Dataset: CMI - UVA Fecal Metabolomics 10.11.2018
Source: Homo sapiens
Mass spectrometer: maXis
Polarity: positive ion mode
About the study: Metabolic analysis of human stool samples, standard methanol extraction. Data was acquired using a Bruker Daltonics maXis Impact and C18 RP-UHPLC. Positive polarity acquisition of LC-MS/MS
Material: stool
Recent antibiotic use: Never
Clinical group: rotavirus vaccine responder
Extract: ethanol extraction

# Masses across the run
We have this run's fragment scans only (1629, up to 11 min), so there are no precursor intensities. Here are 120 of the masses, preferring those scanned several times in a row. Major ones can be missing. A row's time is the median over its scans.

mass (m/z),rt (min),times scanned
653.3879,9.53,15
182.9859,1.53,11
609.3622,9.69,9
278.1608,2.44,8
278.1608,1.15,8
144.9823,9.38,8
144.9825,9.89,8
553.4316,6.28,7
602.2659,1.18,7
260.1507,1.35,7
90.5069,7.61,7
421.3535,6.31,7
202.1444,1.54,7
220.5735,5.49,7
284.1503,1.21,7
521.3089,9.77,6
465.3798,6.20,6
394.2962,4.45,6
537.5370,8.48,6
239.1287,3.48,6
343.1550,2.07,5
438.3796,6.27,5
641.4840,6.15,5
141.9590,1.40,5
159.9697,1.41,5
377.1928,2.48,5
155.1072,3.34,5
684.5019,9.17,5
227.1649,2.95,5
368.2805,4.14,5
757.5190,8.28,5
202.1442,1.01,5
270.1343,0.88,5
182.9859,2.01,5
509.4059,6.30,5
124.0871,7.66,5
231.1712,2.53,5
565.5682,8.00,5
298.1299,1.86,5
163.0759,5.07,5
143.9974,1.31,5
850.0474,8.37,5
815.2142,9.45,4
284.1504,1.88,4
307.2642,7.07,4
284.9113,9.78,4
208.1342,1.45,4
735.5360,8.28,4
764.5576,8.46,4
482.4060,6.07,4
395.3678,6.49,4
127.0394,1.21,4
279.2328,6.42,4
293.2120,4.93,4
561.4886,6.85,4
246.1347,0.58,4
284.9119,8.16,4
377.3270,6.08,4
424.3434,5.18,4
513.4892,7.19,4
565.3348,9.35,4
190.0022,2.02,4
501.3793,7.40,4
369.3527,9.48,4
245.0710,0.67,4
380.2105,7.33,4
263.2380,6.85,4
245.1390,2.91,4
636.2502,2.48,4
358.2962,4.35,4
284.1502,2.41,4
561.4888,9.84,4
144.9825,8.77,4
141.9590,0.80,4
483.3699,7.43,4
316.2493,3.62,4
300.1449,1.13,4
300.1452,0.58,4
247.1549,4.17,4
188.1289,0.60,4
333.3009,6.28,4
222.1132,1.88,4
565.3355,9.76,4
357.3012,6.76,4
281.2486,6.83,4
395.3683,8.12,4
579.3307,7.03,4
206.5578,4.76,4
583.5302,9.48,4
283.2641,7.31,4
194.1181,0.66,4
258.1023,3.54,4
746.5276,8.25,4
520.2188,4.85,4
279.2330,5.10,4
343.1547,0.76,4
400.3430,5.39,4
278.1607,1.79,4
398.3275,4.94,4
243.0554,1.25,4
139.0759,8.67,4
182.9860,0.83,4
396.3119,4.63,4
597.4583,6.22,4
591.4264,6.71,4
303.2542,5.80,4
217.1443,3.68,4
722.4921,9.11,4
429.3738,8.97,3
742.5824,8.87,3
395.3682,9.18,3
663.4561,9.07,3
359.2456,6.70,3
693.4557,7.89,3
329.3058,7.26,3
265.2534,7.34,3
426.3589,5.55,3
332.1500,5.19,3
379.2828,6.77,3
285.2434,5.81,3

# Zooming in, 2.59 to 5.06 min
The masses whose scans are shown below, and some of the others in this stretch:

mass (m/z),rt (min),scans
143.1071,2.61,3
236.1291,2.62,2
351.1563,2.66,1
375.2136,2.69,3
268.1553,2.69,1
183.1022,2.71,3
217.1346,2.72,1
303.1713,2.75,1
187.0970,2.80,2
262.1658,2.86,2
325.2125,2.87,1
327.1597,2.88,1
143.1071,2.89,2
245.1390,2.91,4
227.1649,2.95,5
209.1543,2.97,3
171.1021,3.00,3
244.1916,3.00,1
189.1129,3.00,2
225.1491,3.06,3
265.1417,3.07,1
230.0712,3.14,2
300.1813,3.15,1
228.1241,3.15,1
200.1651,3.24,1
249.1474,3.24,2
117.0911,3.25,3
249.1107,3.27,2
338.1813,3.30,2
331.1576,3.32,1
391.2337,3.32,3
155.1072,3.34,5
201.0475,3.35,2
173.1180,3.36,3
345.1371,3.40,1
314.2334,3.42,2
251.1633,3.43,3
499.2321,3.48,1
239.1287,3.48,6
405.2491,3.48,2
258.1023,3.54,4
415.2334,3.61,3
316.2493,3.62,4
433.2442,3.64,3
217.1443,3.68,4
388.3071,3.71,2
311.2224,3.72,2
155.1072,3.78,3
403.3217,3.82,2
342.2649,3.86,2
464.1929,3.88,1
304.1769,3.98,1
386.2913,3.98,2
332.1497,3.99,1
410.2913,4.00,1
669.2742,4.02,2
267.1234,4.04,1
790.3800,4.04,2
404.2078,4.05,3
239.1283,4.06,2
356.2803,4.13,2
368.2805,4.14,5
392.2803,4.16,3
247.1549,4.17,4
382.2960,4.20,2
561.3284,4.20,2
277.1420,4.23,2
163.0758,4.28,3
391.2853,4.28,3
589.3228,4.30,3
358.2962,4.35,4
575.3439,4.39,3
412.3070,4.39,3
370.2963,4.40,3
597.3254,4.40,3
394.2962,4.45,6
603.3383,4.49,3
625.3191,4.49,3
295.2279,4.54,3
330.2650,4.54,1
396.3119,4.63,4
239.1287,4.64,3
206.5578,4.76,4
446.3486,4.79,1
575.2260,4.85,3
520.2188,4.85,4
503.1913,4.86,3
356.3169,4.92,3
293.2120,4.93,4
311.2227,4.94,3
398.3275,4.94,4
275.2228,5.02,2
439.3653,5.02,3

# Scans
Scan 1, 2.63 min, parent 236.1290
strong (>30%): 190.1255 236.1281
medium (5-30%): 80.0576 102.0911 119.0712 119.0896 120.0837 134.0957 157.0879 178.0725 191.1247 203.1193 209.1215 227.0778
Best ion formula, uncertain: C13H18NO3+.

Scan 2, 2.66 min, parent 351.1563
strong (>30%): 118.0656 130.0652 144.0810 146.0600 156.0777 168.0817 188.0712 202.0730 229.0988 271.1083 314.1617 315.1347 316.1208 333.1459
Ion C17H23N2O6+, likely [M+H]+ of C17H22N2O6; structure open. (p = 0.98).
Peak assignments: 333.1459: C17H21N2O5+ (loss of H2O); 315.1347: C17H19N2O4+ (loss of 2 H2O); 271.1083: C15H15N2O3+; 202.0730: C11H10N2O2+•; 188.0712: C11H10NO2+; 168.0817: C12H10N+; 146.0600: C9H8NO+; 144.0810: C10H10N+; 130.0652: C9H8N+; 118.0656: C8H8N+

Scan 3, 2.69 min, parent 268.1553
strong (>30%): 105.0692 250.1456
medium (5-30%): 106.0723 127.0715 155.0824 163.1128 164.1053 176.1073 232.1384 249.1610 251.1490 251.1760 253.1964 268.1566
Best ion formula, uncertain: C14H22NO4+.

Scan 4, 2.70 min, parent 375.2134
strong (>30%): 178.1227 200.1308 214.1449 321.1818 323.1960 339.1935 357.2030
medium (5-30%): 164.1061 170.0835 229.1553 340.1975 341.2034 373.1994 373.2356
Ion formula C17H31N2O7+; adduct and structure open. May be an in-source fragment. (p = 0.96).
Peak assignments: 357.2030: C17H29N2O6+ (loss of H2O); 321.1818: C17H25N2O4+ (loss of 3 H2O); 229.1553: C11H21N2O3+; 214.1449: C11H20NO3+; 200.1308: C13H16N2+•; 178.1227: C11H16NO+; 170.0835: C11H10N2+•

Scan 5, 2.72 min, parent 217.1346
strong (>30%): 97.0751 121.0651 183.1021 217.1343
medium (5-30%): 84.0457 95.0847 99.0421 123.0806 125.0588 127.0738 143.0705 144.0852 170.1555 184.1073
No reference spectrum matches. No formula scored well. By mass alone: 123.0806 C8H11O+, 121.0651 C8H9O+.

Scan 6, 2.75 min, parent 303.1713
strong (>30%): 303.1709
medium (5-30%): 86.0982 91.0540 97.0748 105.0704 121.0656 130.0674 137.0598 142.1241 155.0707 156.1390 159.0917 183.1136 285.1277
Ion C17H23N2O3+, likely [M+H]+ of C17H22N2O3; structure open. (p = 0.76).
Peak assignments: 303.1709: C17H23N2O3+ (precursor); 183.1136: C9H15N2O2+; 159.0917: C10H11N2+; 156.1390: C9H18NO+; 155.0707: C8H11O3+; 137.0598: C8H9O2+; 121.0656: C8H9O+; 105.0704: C8H9+; 91.0540: C7H7+

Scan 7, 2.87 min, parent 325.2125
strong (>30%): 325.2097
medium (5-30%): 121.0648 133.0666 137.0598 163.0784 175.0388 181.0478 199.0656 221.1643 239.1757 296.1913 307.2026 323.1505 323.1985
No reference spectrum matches. No formula scored well. Mass differences fit H2O to 307.2026. By mass alone: 121.0648 C8H9O+.

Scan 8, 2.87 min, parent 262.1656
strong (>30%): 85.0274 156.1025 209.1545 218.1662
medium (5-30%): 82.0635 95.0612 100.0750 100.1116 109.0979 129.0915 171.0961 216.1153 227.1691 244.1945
Ion C12H24NO5+, likely [M+H]+ of C12H23NO5; structure open.

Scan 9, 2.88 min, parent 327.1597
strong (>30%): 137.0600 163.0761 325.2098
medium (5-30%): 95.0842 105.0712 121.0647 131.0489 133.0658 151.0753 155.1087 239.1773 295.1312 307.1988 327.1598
Ion formula C20H23O4+; adduct and structure open. (p = 1.00).
Peak assignments: 327.1598: C20H23O4+ (precursor); 163.0761: C10H11O2+; 151.0753: C9H11O2+; 137.0600: C8H9O2+; 133.0658: C9H9O+; 131.0489: C9H7O+; 121.0647: C8H9O+
Candidates for C20H26O6 [M+H-2H2O]+, with the chance of each: Secoisolariciresinol, COc1cc(CC(CO)C(CO)Cc2ccc(O)c(OC)c2)ccc1O (0.26); other (0.74)

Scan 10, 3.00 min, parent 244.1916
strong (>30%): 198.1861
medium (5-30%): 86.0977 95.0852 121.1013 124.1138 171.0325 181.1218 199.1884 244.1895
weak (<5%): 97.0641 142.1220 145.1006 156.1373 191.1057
Ion C13H26NO3+, likely [M+H]+ of C13H25NO3; structure open. A better scan would help confirm this. (p = 0.76).
Peak assignments: 244.1895: C13H26NO3+ (precursor); 198.1861: C12H24NO+ (loss of CH2O2); 181.1218: C11H17O2+; 145.1006: C11H13+; 142.1220: C8H16NO+; 121.1013: C9H13+; 95.0852: C7H11+

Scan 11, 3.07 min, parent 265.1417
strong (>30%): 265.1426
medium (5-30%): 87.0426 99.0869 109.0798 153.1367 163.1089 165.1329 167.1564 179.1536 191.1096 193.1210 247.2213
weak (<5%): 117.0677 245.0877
Ion formula C13H22NaO4+; adduct and structure open. This ion alone may not settle the call.

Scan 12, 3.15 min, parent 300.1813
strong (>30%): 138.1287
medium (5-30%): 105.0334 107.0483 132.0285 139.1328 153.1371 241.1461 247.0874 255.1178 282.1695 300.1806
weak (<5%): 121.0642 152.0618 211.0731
Best ion formula, uncertain: C15H26NO5+. (p = 0.61).
Peak assignments: 300.1806: C15H26NO5+ (precursor); 282.1695: C15H24NO4+ (loss of H2O); 138.1287: C9H16N+; 132.0285: C4H6NO4+; 121.0642: C8H9O+; 105.0334: C7H5O+

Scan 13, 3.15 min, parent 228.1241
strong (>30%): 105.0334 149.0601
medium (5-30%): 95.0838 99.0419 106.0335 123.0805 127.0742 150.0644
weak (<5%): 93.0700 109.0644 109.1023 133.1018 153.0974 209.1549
Tentatively 2-(2-Hydroxyethoxy)ethyl benzoate, O=C(OCCOCCO)c1ccccc1 (C11H14O4, [M+NH4]+). A better scan would help confirm this. (p = 0.54).
Peak assignments: 149.0601: C9H9O2+; 133.1018: C10H13+ (loss of CH5NO4); 123.0805: C8H11O+; 109.1023: C8H13+; 105.0334: C7H5O+
Candidates for C11H14O4 [M+NH4]+, with the chance of each: 2-(2-Hydroxyethoxy)ethyl benzoate, O=C(OCCOCCO)c1ccccc1 (0.54); other (0.46)

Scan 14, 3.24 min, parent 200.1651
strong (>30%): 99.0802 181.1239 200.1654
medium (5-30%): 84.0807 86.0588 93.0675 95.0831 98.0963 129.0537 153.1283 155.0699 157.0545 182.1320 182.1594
Ion C11H22NO2+, likely [M+H]+ of C11H21NO2; structure open.

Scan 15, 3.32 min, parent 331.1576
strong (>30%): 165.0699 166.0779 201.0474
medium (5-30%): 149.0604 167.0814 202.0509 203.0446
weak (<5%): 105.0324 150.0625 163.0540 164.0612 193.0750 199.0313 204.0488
[M+H]+ of C19H23ClN2O, probably 2-[4-[(4-chlorophenyl)-phenylmethyl]piperazin-1-yl]ethanol, OCCN1CCN(C(c2ccccc2)c2ccc(Cl)cc2)CC1. (p = 0.73).
Peak assignments: 201.0474: C13H10Cl+ from *C(c1ccccc1)c1ccc(Cl)cc1; 166.0779: C13H10+•; 165.0699: C13H9+
Candidates for C19H23ClN2O [M+H]+, with the chance of each: 2-[4-[(4-chlorophenyl)-phenylmethyl]piperazin-1-yl]ethanol, OCCN1CCN(C(c2ccccc2)c2ccc(Cl)cc2)CC1 (0.73); other (0.27)

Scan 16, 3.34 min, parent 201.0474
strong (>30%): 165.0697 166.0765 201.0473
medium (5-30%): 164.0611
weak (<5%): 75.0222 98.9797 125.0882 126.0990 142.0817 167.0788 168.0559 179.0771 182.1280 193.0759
Best ion formula, uncertain: C13H10Cl+. This spectrum alone may not be enough to confirm it. (p = 0.84).
Peak assignments: 201.0473: C13H10Cl+ (precursor); 165.0697: C13H9+ (loss of HCl)
Candidates for C13H11ClO [M+H-H2O]+, with the chance of each: 4-Chlorobenzhydrol, OC(c1ccccc1)c1ccc(Cl)cc1 (0.29); (2-chlorophenyl)(phenyl)methanol, OC(c1ccccc1)c1ccccc1Cl (0.16); other (0.55)

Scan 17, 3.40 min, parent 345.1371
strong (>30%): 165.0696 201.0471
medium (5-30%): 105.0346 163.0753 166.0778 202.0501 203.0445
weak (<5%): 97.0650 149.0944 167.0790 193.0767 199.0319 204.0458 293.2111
[M+H]+ of C19H21ClN2O2, probably De(carboxymethoxy) cetirizine acetic acid, O=C(O)CN1CCN(C(c2ccccc2)c2ccc(Cl)cc2)CC1. (p = 0.76). Class: Benzene and substituted derivatives.
Peak assignments: 201.0471: C13H10Cl+ from *C(c1ccccc1)c1ccc(Cl)cc1; 166.0778: C13H10+•; 165.0696: C13H9+; 163.0753: C10H11O2+; 105.0346: C7H5O+
Candidates for C19H21ClN2O2 [M+H]+, with the chance of each: De(carboxymethoxy) cetirizine acetic acid, O=C(O)CN1CCN(C(c2ccccc2)c2ccc(Cl)cc2)CC1 (0.76); other (0.24)

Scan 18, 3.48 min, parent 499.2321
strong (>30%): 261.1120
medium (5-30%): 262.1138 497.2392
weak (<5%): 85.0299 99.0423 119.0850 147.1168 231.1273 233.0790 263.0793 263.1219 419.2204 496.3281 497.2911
Best ion formula, uncertain: C26H36NaO8+. (p = 0.86).
Peak assignments: 261.1120: C15H17O4+

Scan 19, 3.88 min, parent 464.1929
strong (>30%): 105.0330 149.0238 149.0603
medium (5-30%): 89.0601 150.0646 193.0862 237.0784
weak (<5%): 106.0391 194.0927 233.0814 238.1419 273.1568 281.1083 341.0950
Ion C23H30NO9+, likely [M+NH4]+ of C23H26O9; structure open. (p = 0.97).
Peak assignments: 193.0862: C11H13O3+; 149.0603: C9H9O2+; 149.0238: C8H5O3+; 105.0330: C7H5O+; 89.0601: C4H9O2+
Candidates for C23H26O9 [M+NH4]+, with the chance of each: O=C(OCCOCCOC(=O)c1ccccc1C(=O)OCCOCCO)c1ccccc1 (in silico) (0.23); other (0.77)

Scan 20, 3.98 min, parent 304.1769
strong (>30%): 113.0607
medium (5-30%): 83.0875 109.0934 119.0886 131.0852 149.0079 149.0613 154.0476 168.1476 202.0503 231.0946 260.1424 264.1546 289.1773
Best ion formula, uncertain: C14H26NO6+. A better scan would help confirm this. (p = 0.84).
Peak assignments: 149.0079: C4H5O6+; 131.0852: C10H11+; 113.0607: C6H9O2+

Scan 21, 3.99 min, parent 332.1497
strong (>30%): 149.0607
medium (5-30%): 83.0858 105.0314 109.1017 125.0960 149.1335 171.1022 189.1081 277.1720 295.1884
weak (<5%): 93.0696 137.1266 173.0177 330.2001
Ion formula C18H22NO5+; adduct and structure open. (p = 0.91).
Peak assignments: 171.1022: C9H15O3+; 149.1335: C11H17+; 149.0607: C9H9O2+; 125.0960: C8H13O+; 109.1017: C8H13+; 93.0696: C7H9+; 83.0858: C6H11+

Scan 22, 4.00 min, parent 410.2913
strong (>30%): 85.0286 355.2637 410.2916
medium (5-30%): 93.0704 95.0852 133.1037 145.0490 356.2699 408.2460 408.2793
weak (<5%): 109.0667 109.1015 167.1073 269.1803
Lipid: CAR 16:3;O (C23H39NO5, [M+H]+).
Peak assignments: 410.2916: C23H40NO5+ (precursor); 167.1073: C10H15O2+; 145.0490: C6H9O4+; 109.1015: C8H13+; 95.0852: C7H11+; 93.0704: C7H9+; 85.0286: C4H5O2+

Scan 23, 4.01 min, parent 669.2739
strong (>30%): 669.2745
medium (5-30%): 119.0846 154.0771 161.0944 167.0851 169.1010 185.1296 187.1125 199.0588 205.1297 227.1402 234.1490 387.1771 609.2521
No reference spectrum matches. No formula scored well. Mass differences fit C2H4O2 to 609.2521. By mass alone: 169.1010 C13H13+.

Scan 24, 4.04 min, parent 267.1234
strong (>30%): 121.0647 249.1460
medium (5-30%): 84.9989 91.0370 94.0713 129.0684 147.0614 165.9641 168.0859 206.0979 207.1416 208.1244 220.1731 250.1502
Best ion formula, uncertain: C14H19O5+. Some main peaks are unassigned, so the spectrum may be mixed.

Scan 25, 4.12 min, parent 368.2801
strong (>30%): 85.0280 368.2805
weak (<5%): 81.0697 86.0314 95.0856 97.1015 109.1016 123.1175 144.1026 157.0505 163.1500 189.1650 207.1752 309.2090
Ion formula C21H38NO4+; adduct and structure open. (p = 1.00). Class: Fatty Acyls.
Peak assignments: 368.2805: C21H38NO4+ (precursor); 207.1752: C14H23O+; 189.1650: C14H21+; 144.1026: C7H14NO2+; 123.1175: C9H15+; 85.0280: C4H5O2+; 81.0697: C6H9+

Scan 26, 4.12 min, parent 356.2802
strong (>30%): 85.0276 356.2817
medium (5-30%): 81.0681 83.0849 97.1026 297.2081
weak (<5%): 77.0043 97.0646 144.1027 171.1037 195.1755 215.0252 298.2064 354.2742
Level 3: CAR 13:1 | C20H37NO4 | [M+H]+. The chain is known only by its carbons and double bonds.
Peak assignments: 356.2817: C20H38NO4+ (precursor); 195.1755: C13H23O+; 144.1027: C7H14NO2+; 97.0646: C6H9O+; 85.0276: C4H5O2+; 83.0849: C6H11+

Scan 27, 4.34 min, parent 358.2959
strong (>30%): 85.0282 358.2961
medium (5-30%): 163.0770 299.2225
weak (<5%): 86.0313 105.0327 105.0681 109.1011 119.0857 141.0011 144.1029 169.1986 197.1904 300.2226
Lipid: CAR 13:0 (C20H39NO4, [M+H]+). The spectrum gives chain length, not branching or attachment site.
Peak assignments: 358.2961: C20H40NO4+ (precursor); 299.2225: C17H31O4+ (loss of C3H9N); 197.1904: C13H25O+; 85.0282: C4H5O2+

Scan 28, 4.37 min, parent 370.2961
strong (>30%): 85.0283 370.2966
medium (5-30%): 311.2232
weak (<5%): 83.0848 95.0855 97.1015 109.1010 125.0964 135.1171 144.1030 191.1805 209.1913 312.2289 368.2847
Lipid: CAR 14:1 (C21H39NO4, [M+H]+). The chain is known only by its carbons and double bonds.
Peak assignments: 370.2966: C21H40NO4+ (precursor); 311.2232: C18H31O4+ (loss of C3H9N); 209.1913: C14H25O+; 144.1030: C7H14NO2+; 85.0283: C4H5O2+

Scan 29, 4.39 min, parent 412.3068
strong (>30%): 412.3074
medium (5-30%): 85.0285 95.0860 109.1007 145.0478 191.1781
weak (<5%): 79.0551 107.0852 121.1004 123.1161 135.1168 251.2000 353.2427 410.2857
Ion formula C23H42NO5+; adduct and structure open. (p = 0.97).
Peak assignments: 412.3074: C23H42NO5+ (precursor); 251.2000: C16H27O2+; 135.1168: C10H15+; 123.1161: C9H15+; 121.1004: C9H13+; 109.1007: C8H13+; 107.0852: C8H11+; 95.0860: C7H11+; 85.0285: C4H5O2+; 79.0551: C6H7+

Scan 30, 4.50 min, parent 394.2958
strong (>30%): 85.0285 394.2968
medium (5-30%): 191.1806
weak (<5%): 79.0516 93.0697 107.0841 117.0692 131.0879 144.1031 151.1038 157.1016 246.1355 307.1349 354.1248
Ion formula C23H40NO4+; adduct and structure open. (p = 0.93).
Peak assignments: 394.2968: C23H40NO4+ (precursor); 191.1806: C14H23+; 157.1016: C12H13+; 144.1031: C7H14NO2+; 117.0692: C9H9+; 93.0697: C7H9+; 85.0285: C4H5O2+

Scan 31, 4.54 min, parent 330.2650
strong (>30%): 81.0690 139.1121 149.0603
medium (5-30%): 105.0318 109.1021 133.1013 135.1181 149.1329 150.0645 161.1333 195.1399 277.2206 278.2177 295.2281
Ion formula C18H36NO4+; adduct and structure open. (p = 0.98).
Peak assignments: 295.2281: C18H31O3+ (loss of H2O + NH3); 161.1333: C12H17+; 149.1329: C11H17+; 149.0603: C9H9O2+; 139.1121: C9H15O+; 133.1013: C10H13+; 109.1021: C8H13+

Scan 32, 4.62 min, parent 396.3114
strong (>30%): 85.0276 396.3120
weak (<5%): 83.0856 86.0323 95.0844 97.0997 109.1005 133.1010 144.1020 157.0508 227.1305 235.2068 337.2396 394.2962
Lipid: CAR 16:2 (C23H41NO4, [M+H]+).
Peak assignments: 396.3120: C23H42NO4+ (precursor); 144.1020: C7H14NO2+; 109.1005: C8H13+; 85.0276: C4H5O2+

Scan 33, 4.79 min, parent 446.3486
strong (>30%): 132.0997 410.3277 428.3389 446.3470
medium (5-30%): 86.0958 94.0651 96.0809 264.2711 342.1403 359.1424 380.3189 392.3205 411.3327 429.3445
Ion formula C24H48NO6+; adduct and structure open. (p = 0.92).
Peak assignments: 446.3470: C24H48NO6+ (precursor); 428.3389: C24H46NO5+ (loss of H2O); 410.3277: C24H44NO4+ (loss of 2 H2O); 96.0809: C6H10N+; 94.0651: C6H8N+; 86.0958: C5H12N+

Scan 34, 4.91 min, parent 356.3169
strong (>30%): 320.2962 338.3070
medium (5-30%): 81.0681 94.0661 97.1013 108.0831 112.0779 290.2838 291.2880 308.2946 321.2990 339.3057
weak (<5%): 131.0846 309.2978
Ion formula C21H42NO3+; adduct and structure open. A better scan would help confirm this. (p = 0.96).
Peak assignments: 338.3070: C21H40NO2+ (loss of H2O); 320.2962: C21H38NO+ (loss of 2 H2O); 308.2946: C20H38NO+ (loss of CH4O2); 290.2838: C20H36N+; 97.1013: C7H13+

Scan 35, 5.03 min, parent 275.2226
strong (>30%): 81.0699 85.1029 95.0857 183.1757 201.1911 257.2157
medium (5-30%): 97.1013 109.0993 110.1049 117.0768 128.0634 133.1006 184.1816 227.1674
Ion formula C15H31O4+; adduct and structure open.

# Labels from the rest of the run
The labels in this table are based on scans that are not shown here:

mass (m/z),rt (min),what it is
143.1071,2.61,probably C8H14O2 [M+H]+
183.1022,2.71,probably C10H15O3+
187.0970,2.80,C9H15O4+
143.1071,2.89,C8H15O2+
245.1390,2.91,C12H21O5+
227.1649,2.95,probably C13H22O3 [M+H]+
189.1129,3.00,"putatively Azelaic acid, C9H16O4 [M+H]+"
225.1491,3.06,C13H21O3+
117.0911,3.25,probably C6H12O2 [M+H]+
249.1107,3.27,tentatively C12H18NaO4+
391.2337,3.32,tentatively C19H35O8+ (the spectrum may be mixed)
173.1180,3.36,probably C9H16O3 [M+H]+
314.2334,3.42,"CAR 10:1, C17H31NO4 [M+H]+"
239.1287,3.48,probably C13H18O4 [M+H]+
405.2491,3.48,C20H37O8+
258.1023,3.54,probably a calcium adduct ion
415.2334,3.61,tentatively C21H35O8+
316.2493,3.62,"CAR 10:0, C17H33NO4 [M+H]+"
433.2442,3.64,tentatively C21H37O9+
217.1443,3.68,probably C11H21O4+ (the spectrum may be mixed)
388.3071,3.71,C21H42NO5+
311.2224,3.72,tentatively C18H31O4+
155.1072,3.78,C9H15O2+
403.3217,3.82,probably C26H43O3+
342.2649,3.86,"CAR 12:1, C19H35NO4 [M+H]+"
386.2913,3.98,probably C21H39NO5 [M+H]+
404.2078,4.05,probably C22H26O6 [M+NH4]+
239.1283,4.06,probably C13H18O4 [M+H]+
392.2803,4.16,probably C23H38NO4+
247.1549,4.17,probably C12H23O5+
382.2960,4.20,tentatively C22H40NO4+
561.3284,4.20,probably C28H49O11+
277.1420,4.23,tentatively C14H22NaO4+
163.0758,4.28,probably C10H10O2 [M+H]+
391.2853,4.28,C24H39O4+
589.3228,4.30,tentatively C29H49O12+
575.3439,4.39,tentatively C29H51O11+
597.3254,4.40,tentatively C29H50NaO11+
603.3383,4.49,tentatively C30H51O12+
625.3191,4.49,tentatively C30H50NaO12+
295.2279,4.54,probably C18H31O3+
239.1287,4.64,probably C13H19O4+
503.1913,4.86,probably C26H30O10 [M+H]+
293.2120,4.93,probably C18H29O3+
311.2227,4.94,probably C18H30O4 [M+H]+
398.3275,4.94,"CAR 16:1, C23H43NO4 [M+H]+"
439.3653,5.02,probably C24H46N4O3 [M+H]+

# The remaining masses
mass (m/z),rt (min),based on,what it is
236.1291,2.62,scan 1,tentatively C13H18NO3+
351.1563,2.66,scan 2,probably C17H22N2O6 [M+H]+
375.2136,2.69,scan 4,C17H31N2O7+
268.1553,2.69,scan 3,tentatively C14H22NO4+
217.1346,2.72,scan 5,unknown
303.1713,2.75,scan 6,probably C17H22N2O3 [M+H]+
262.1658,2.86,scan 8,probably C12H23NO5 [M+H]+
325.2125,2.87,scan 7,unknown
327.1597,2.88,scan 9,C20H23O4+
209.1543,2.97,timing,probably [M+H-H2O]+ of the molecule that gives 227.1649 (C13H22O3)
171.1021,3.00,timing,probably [M+H-H2O]+ of the molecule that gives 189.1129 (putatively Azelaic acid)
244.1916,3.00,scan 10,probably C13H25NO3 [M+H]+
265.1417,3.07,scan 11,probably C13H22NaO4+
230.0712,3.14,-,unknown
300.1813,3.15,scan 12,tentatively C15H26NO5+
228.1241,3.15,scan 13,"tentatively 2-(2-Hydroxyethoxy)ethyl benzoate, C11H14O4 [M+NH4]+, usually a lab contaminant"
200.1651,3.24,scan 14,probably C11H21NO2 [M+H]+
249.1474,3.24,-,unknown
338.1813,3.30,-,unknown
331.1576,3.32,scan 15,"likely 2-[4-[(4-chlorophenyl)-phenylmethyl]piperazin-1-yl]ethanol, C19H23ClN2O [M+H]+"
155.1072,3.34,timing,probably [M+H-H2O]+ of the molecule that gives 173.1180 (C9H16O3)
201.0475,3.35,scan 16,tentatively C13H10Cl+
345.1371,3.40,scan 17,"likely De(carboxymethoxy) cetirizine acetic acid, C19H21ClN2O2 [M+H]+"
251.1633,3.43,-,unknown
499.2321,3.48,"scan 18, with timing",probably [2M+Na]+ of the molecule that gives 239.1287 (C13H18O4)
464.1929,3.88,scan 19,probably C23H26O9 [M+NH4]+
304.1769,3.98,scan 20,tentatively C14H26NO6+
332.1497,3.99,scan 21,C18H22NO5+
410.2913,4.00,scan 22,"CAR 16:3;O, C23H39NO5 [M+H]+"
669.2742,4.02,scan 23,unknown
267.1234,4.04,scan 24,tentatively C14H19O5+ (the spectrum may be mixed)
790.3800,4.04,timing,probably [2M+NH4]+ of the molecule that gives 404.2078 (C22H26O6)
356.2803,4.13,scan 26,"CAR 13:1, C20H37NO4 [M+H]+"
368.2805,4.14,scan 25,C21H38NO4+
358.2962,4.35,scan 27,"CAR 13:0, C20H39NO4 [M+H]+"
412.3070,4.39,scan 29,C23H42NO5+
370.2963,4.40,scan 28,"CAR 14:1, C21H39NO4 [M+H]+"
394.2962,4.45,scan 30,C23H40NO4+
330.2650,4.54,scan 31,C18H36NO4+
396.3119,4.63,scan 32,"CAR 16:2, C23H41NO4 [M+H]+"
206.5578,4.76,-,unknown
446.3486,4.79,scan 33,C24H48NO6+
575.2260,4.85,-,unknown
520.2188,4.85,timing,probably [M+NH4]+ of the molecule that gives 503.1913 (C26H30O10)
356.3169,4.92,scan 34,probably C21H42NO3+
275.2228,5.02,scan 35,probably C15H31O4+

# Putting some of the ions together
- At 2.95 min, 2 masses probably come from one molecule, C13H22O3: 227.1649 [M+H]+ and 209.1543 [M+H-H2O]+.
- At 3.00 min, 2 masses probably come from one molecule, putatively Azelaic acid (C9H16O4): 189.1129 [M+H]+ and 171.1021 [M+H-H2O]+.
- At 3.36 min, 2 masses probably come from one molecule, C9H16O3: 173.1180 [M+H]+ and 155.1072 [M+H-H2O]+.
- At 3.48 min, 2 masses probably come from one molecule, C13H18O4: 239.1287 [M+H]+ and 499.2321 [2M+Na]+.
- At 4.05 min, 2 masses probably come from one molecule, C22H26O6: 404.2078 [M+NH4]+ and 790.3800 [2M+NH4]+.
- At 4.86 min, 2 masses probably come from one molecule, C26H30O10: 503.1913 [M+H]+ and 520.2188 [M+NH4]+.